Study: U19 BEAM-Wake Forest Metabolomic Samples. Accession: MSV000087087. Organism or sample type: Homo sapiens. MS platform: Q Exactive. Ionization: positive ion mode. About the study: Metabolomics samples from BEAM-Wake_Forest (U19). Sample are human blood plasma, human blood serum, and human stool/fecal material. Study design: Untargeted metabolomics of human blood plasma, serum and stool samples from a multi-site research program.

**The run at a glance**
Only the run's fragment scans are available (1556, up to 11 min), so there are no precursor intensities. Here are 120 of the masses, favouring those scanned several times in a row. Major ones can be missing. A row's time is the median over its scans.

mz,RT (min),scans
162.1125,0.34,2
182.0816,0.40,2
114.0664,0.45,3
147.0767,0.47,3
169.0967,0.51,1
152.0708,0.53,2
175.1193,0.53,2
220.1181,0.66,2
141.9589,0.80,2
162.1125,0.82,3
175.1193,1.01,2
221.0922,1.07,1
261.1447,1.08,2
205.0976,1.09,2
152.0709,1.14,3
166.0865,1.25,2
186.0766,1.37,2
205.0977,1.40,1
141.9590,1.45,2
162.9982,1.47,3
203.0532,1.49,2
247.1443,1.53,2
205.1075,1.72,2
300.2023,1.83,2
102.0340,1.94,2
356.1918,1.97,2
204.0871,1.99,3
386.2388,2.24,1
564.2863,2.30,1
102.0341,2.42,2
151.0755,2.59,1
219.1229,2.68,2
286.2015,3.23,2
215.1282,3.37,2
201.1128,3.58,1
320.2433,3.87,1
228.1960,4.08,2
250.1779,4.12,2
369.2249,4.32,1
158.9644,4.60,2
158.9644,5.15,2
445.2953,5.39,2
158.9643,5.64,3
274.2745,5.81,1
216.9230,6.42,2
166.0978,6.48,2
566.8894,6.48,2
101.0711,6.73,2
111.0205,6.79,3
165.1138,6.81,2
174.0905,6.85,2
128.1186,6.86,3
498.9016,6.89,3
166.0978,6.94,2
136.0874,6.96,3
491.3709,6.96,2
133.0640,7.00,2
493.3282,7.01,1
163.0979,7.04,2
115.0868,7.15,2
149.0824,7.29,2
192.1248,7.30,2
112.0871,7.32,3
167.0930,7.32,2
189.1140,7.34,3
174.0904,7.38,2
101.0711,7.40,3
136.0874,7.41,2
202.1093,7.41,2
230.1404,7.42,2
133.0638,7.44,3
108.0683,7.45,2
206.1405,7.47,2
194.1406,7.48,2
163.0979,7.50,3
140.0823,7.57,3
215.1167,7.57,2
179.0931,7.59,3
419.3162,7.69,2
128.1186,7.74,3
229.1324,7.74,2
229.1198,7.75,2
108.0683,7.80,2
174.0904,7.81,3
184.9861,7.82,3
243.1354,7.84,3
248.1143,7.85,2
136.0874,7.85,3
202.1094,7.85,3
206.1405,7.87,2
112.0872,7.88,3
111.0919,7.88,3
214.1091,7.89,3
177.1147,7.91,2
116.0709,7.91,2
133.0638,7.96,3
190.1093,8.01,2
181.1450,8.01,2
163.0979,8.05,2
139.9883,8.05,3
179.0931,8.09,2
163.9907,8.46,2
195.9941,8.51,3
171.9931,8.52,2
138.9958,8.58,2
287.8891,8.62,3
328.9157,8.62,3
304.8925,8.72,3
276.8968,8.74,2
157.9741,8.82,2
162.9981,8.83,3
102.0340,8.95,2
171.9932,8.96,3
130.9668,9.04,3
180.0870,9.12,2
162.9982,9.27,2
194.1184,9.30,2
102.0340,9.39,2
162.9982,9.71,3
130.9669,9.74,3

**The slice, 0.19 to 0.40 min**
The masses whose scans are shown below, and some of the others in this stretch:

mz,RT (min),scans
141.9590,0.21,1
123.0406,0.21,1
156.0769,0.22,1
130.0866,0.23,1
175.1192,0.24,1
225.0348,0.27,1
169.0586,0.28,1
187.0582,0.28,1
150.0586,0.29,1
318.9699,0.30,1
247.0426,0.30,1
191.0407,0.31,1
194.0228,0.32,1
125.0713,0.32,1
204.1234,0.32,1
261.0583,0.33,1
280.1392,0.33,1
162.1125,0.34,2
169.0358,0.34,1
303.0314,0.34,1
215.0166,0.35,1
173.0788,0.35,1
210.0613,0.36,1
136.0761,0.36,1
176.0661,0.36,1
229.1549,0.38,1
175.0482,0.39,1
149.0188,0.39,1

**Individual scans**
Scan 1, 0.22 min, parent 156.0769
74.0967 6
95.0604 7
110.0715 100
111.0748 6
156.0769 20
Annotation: Best structure, with high confidence: histidine, NC(Cc1c[nH]cn1)C(=O)O (C6H9N3O2, [M+H]+). (p = 0.91). Likely class: Carboxylic acids and derivatives.
Candidates for C6H9N3O2 [M+H]+, with the chance of each: 91% histidine, NC(Cc1c[nH]cn1)C(=O)O; 9% something else
Assigned peaks: 95.0604 C5H7N2+ (loss of CH3NO2); 110.0715 C5H8N3+ histidine immonium; 156.0769 precursor

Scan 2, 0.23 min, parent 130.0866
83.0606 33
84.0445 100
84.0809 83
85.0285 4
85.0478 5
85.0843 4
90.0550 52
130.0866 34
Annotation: Ion formula C6H12NO2+; adduct and structure open. (p = 1.00). Likely class: Carboxylic acids and derivatives.
Assigned peaks: 84.0445 C4H6NO+ (loss of C2H6O); 84.0809 C5H10N+ (loss of CH2O2); 85.0285 C4H5O2+ (loss of C2H7N); 90.0550 C3H8NO2+ (loss of C3H4); 130.0866 precursor

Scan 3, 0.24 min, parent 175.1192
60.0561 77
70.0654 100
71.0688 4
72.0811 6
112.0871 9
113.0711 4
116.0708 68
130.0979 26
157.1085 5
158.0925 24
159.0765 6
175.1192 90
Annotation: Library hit: Arginine; C6H14N4O2; [M+H]+; O=C(O)C(N)CCCNC(=N)N. (Carboxylic acids and derivatives).
Assigned peaks: 70.0654 C4H8N+ (loss of C2H7N3O2); 72.0811 C4H10N+ (loss of C2H5N3O2); 112.0871 C5H10N3+ (loss of CH5NO2); 113.0711 C5H9N2O+ (loss of CH6N2O); 116.0708 C5H10NO2+ (piece *CCCC(N)C(=O)O); 130.0979 C5H12N3O+ (loss of CH3NO); 157.1085 C6H13N4O+ (loss of H2O); 158.0925 C6H12N3O2+ (loss of NH3); 175.1192 precursor

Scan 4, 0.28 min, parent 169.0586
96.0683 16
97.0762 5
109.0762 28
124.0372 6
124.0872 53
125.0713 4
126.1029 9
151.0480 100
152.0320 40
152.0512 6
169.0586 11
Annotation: Best structure, with high confidence: Glutamine, NC(=O)CCC(N)C(=O)O (C5H10N2O3, [M+Na]+). (p = 0.94). Likely class: Carboxylic acids and derivatives.
Candidates for C5H10N2O3 [M+Na]+, with the chance of each: 94% Glutamine, NC(=O)CCC(N)C(=O)O; 6% something else
Assigned peaks: 124.0372 C4H7NNaO2+ (loss of CH3NO); 151.0480 C5H8N2NaO2+ (loss of H2O); 152.0320 C5H7NNaO3+ (loss of NH3); 169.0586 precursor

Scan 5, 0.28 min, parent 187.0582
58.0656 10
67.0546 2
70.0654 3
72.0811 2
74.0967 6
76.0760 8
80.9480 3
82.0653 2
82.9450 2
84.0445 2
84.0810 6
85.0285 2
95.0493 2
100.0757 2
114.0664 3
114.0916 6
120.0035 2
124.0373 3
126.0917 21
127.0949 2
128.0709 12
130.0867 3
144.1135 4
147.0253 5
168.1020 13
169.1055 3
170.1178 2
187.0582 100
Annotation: Low-mass fragments fit 114.0664 C4H8N3O+, 84.0445 C4H6NO+, 82.0653 C5H8N+.

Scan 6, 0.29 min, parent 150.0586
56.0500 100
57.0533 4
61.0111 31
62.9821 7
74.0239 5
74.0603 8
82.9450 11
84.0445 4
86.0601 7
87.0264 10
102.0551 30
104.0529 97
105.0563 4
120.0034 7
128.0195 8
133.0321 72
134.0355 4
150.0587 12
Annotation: Neutral formula C5H11NO2S ([M+H]+); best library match Methionine, SMILES CSCCC(N)C(=O)O. (Organic acids and derivatives > Carboxylic acids and derivatives).
Assigned peaks: 56.0500 C3H6N+ (loss of C2H6O2S); 61.0111 C2H5S+ (loss of C3H7NO2); 74.0239 C2H4NO2+ (loss of C3H8S); 74.0603 C3H8NO+ (loss of C2H4OS); 84.0445 C4H6NO+; 87.0264 C4H7S+ (loss of CH5NO2); 102.0551 C4H8NO2+ (loss of CH4S); 104.0529 C4H10NS+ (loss of CH2O2); 133.0321 C5H9O2S+ (loss of NH3); 150.0587 precursor

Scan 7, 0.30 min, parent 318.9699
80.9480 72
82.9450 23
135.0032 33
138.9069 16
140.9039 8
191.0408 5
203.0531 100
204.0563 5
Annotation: Likely inorganic or metal-containing ion. A better scan would help confirm this. (p = 0.78)

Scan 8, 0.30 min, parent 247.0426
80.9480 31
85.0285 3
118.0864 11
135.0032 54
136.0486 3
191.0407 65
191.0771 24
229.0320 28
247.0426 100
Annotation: Tentative composition C7H12NaO8+. The call may need more than this one scan. Much of the strong signal is not assigned to this ion.

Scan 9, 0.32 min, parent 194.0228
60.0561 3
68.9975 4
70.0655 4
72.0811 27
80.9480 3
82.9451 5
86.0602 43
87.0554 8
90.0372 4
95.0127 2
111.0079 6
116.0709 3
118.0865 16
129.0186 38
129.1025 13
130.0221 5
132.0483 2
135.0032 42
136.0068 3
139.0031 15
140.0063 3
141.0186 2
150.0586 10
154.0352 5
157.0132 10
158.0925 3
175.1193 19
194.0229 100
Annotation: Elutes with scan 6, and together they fit one molecule, C5H11NO2S, as [M+H]+ there and [M+2Na-H]+ here. Without that clue: Low-mass fragments fit 141.0186 C6H5O4+, 129.0186 C5H5O4+, 87.0554 C3H7N2O+, 86.0602 C4H8NO+, 70.0655 C4H8N+.

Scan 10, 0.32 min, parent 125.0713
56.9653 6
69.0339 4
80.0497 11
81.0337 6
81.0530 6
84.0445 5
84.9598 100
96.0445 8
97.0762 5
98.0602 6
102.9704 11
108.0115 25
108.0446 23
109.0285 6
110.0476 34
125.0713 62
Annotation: C6H9N2O+; most likely C6H8N2O as [M+H]+. No structure assigned.

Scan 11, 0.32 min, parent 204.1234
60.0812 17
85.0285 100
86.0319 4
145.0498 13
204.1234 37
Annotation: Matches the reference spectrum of Acetylcarnitine. Formula C9H18NO4, ion [M]+, structure C(C(CC(=O)O)OC(C)=O)[N+](C)(C)C. Lipid shorthand: CAR 2:0. Belongs to Lipids and lipid-like molecules > Fatty Acyls.
Assigned peaks: 60.0812 C3H10N+ protonated trimethylamine; 85.0285 C4H5O2+ acylcarnitine marker; 145.0498 C6H9O4+ (piece *CC(CC(=O)O)OC(C)=O); 204.1234 precursor

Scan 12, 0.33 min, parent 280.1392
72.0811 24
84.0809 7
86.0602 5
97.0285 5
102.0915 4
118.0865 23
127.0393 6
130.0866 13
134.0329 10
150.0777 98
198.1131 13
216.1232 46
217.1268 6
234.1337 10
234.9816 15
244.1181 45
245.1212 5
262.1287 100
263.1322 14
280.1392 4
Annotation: C11H22NO7+; most likely C11H21NO7 as [M+H]+. No structure assigned. (p = 0.95). Likely class: Carboxylic acids and derivatives.
Candidates for C11H21NO7 [M+H]+, with the chance of each: 12% N-(1-Deoxy-1-fructosyl)valine, CC(C)C(NCC1(O)OC(CO)C(O)C1O)C(=O)O; 10% N-(1-deoxy-fructopyranos-1-yl)-valine betaine, CC(C)C(NCC1(O)OCC(O)C(O)C1O)C(=O)O; 7% CC(C)C(NCC(=O)C(O)C(O)C(O)CO)C(=O)O; 71% something else
Assigned peaks: 72.0811 C4H10N+; 84.0809 C5H10N+ (loss of C6H12O7); 86.0602 C4H8NO+ (loss of C7H14O6); 97.0285 C5H5O2+; 102.0915 C5H12NO+ (loss of C6H10O6); 118.0865 C5H12NO2+ (loss of C6H10O5); 127.0393 C6H7O3+; 130.0866 C6H12NO2+ (loss of C5H10O5); 198.1131 C10H16NO3+; 216.1232 C10H18NO4+ (loss of CH2O2 + H2O); 234.1337 C10H20NO5+ (loss of CH2O2); 244.1181 C11H18NO5+ (loss of 2 H2O); 262.1287 C11H20NO6+ (loss of H2O); 280.1392 precursor

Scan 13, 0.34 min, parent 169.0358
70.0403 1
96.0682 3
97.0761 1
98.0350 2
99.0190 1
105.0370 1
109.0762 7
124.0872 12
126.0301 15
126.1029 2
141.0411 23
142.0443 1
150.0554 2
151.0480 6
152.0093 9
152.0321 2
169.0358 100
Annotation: Appears at about the same time as scan 10, and the two masses fit one molecule, C6H8N2O, as [M+H]+ there and [M+2Na-H]+ here. Without that clue: [M+H]+ of C5H4N4O3, probably Uric acid, O=c1[nH]c(=O)c2[nH]c(O)nc2[nH]1. (p = 0.85). Likely class: Imidazopyrimidines.
Candidates for C5H4N4O3 [M+H]+, with the chance of each: 85% Uric acid, O=c1[nH]c(=O)c2[nH]c(O)nc2[nH]1; 4% 2,4-dihydro-1H-pyrazolo[4,3-d]pyrimidine-3,5,7-trione, O=c1[nH]c(=O)c2[nH][nH]c(=O)c2[nH]1; 11% something else
Assigned peaks: 98.0350 C3H4N3O+ (loss of C2HNO2); 99.0190 C3H3N2O2+ (loss of C2H2N2O); 126.0301 C4H4N3O2+ (loss of HNCO); 141.0411 C4H5N4O2+ (loss of CO); 169.0358 precursor

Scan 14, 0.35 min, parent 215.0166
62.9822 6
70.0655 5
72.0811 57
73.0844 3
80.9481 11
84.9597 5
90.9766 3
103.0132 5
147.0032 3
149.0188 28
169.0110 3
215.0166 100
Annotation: Tentative composition C6H8NaO7+. A better scan would help confirm this.

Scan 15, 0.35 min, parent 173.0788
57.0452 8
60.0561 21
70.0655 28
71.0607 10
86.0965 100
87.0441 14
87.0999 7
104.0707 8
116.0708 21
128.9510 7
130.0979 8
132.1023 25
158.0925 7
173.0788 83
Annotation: Low-mass fragments fit 116.0708 C5H10NO2+, 104.0707 C4H10NO2+, 71.0607 C3H7N2+, 70.0655 C4H8N+, 57.0452 C2H5N2+.

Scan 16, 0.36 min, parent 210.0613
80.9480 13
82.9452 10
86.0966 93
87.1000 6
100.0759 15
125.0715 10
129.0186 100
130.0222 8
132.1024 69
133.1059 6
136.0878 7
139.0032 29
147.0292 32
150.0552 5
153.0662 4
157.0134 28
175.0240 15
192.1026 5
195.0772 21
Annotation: Ion formula C6H12NO7+; adduct and structure open. (p = 1.00). Likely class: Carboxylic acids and derivatives.
Assigned peaks: 129.0186 C5H5O4+; 147.0292 C5H7O5+ (loss of CH5NO2); 157.0134 C6H5O5+ (loss of 2 H2O + NH3); 175.0240 C6H7O6+ (loss of H2O + NH3)

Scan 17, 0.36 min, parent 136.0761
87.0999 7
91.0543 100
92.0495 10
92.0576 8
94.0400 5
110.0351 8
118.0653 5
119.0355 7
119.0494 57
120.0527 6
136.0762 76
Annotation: Ion formula C8H10NO+; adduct and structure open. May be an in-source fragment. (p = 1.00).
Assigned peaks: 91.0543 C7H7+ (loss of CH3NO); 92.0495 C6H6N+ (loss of C2H4O); 118.0653 C8H8N+ (loss of H2O); 119.0494 C8H7O+ (loss of NH3); 136.0762 precursor

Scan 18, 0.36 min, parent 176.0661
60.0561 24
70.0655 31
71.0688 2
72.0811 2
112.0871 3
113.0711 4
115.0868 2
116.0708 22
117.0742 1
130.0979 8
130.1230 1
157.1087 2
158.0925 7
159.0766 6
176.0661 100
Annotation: Low-mass fragments fit 113.0711 C5H9N2O+.

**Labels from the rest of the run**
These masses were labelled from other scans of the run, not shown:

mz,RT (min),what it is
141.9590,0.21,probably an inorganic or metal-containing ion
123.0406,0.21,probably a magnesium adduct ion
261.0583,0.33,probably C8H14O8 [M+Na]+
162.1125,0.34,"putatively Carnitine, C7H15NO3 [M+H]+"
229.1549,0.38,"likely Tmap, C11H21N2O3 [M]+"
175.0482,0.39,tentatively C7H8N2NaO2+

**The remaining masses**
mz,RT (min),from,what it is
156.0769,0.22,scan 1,"histidine, C6H9N3O2 [M+H]+"
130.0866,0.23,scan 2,C6H12NO2+
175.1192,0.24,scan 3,"putatively Arginine, C6H14N4O2 [M+H]+"
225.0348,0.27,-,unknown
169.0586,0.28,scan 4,"Glutamine, C5H10N2O3 [M+Na]+"
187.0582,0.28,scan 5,unknown
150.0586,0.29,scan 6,"putatively Methionine, C5H11NO2S [M+H]+"
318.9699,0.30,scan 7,probably an inorganic or metal-containing ion
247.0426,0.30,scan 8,tentatively C7H12NaO8+ (the spectrum may be mixed)
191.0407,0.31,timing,probably [M+2Na-H]+ of the molecule that gives 169.0586 (Glutamine)
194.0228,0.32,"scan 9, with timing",probably [M+2Na-H]+ of the molecule that gives 150.0586 (putatively Methionine)
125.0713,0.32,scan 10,probably C6H8N2O [M+H]+
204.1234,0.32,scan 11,"putatively Acetylcarnitine, C9H18NO4 [M]+"
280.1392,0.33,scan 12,probably C11H21NO7 [M+H]+
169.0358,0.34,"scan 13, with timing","likely Uric acid, C5H4N4O3 [M+H]+, though it may just be [M+2Na-H]+ of the molecule that gives 125.0713 (C6H8N2O)"
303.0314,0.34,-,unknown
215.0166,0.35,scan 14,tentatively C6H8NaO7+
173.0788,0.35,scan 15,unknown
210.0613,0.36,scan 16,C6H12NO7+
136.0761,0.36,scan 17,C8H10NO+
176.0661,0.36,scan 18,unknown
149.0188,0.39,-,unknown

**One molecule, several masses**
- At 0.28 min, 2 masses probably come from one molecule, Glutamine (C5H10N2O3): 169.0586 [M+Na]+ and 191.0407 [M+2Na-H]+.
- At 0.29 min, 2 masses probably come from one molecule, putatively Methionine (C5H11NO2S): 150.0586 [M+H]+ and 194.0228 [M+2Na-H]+.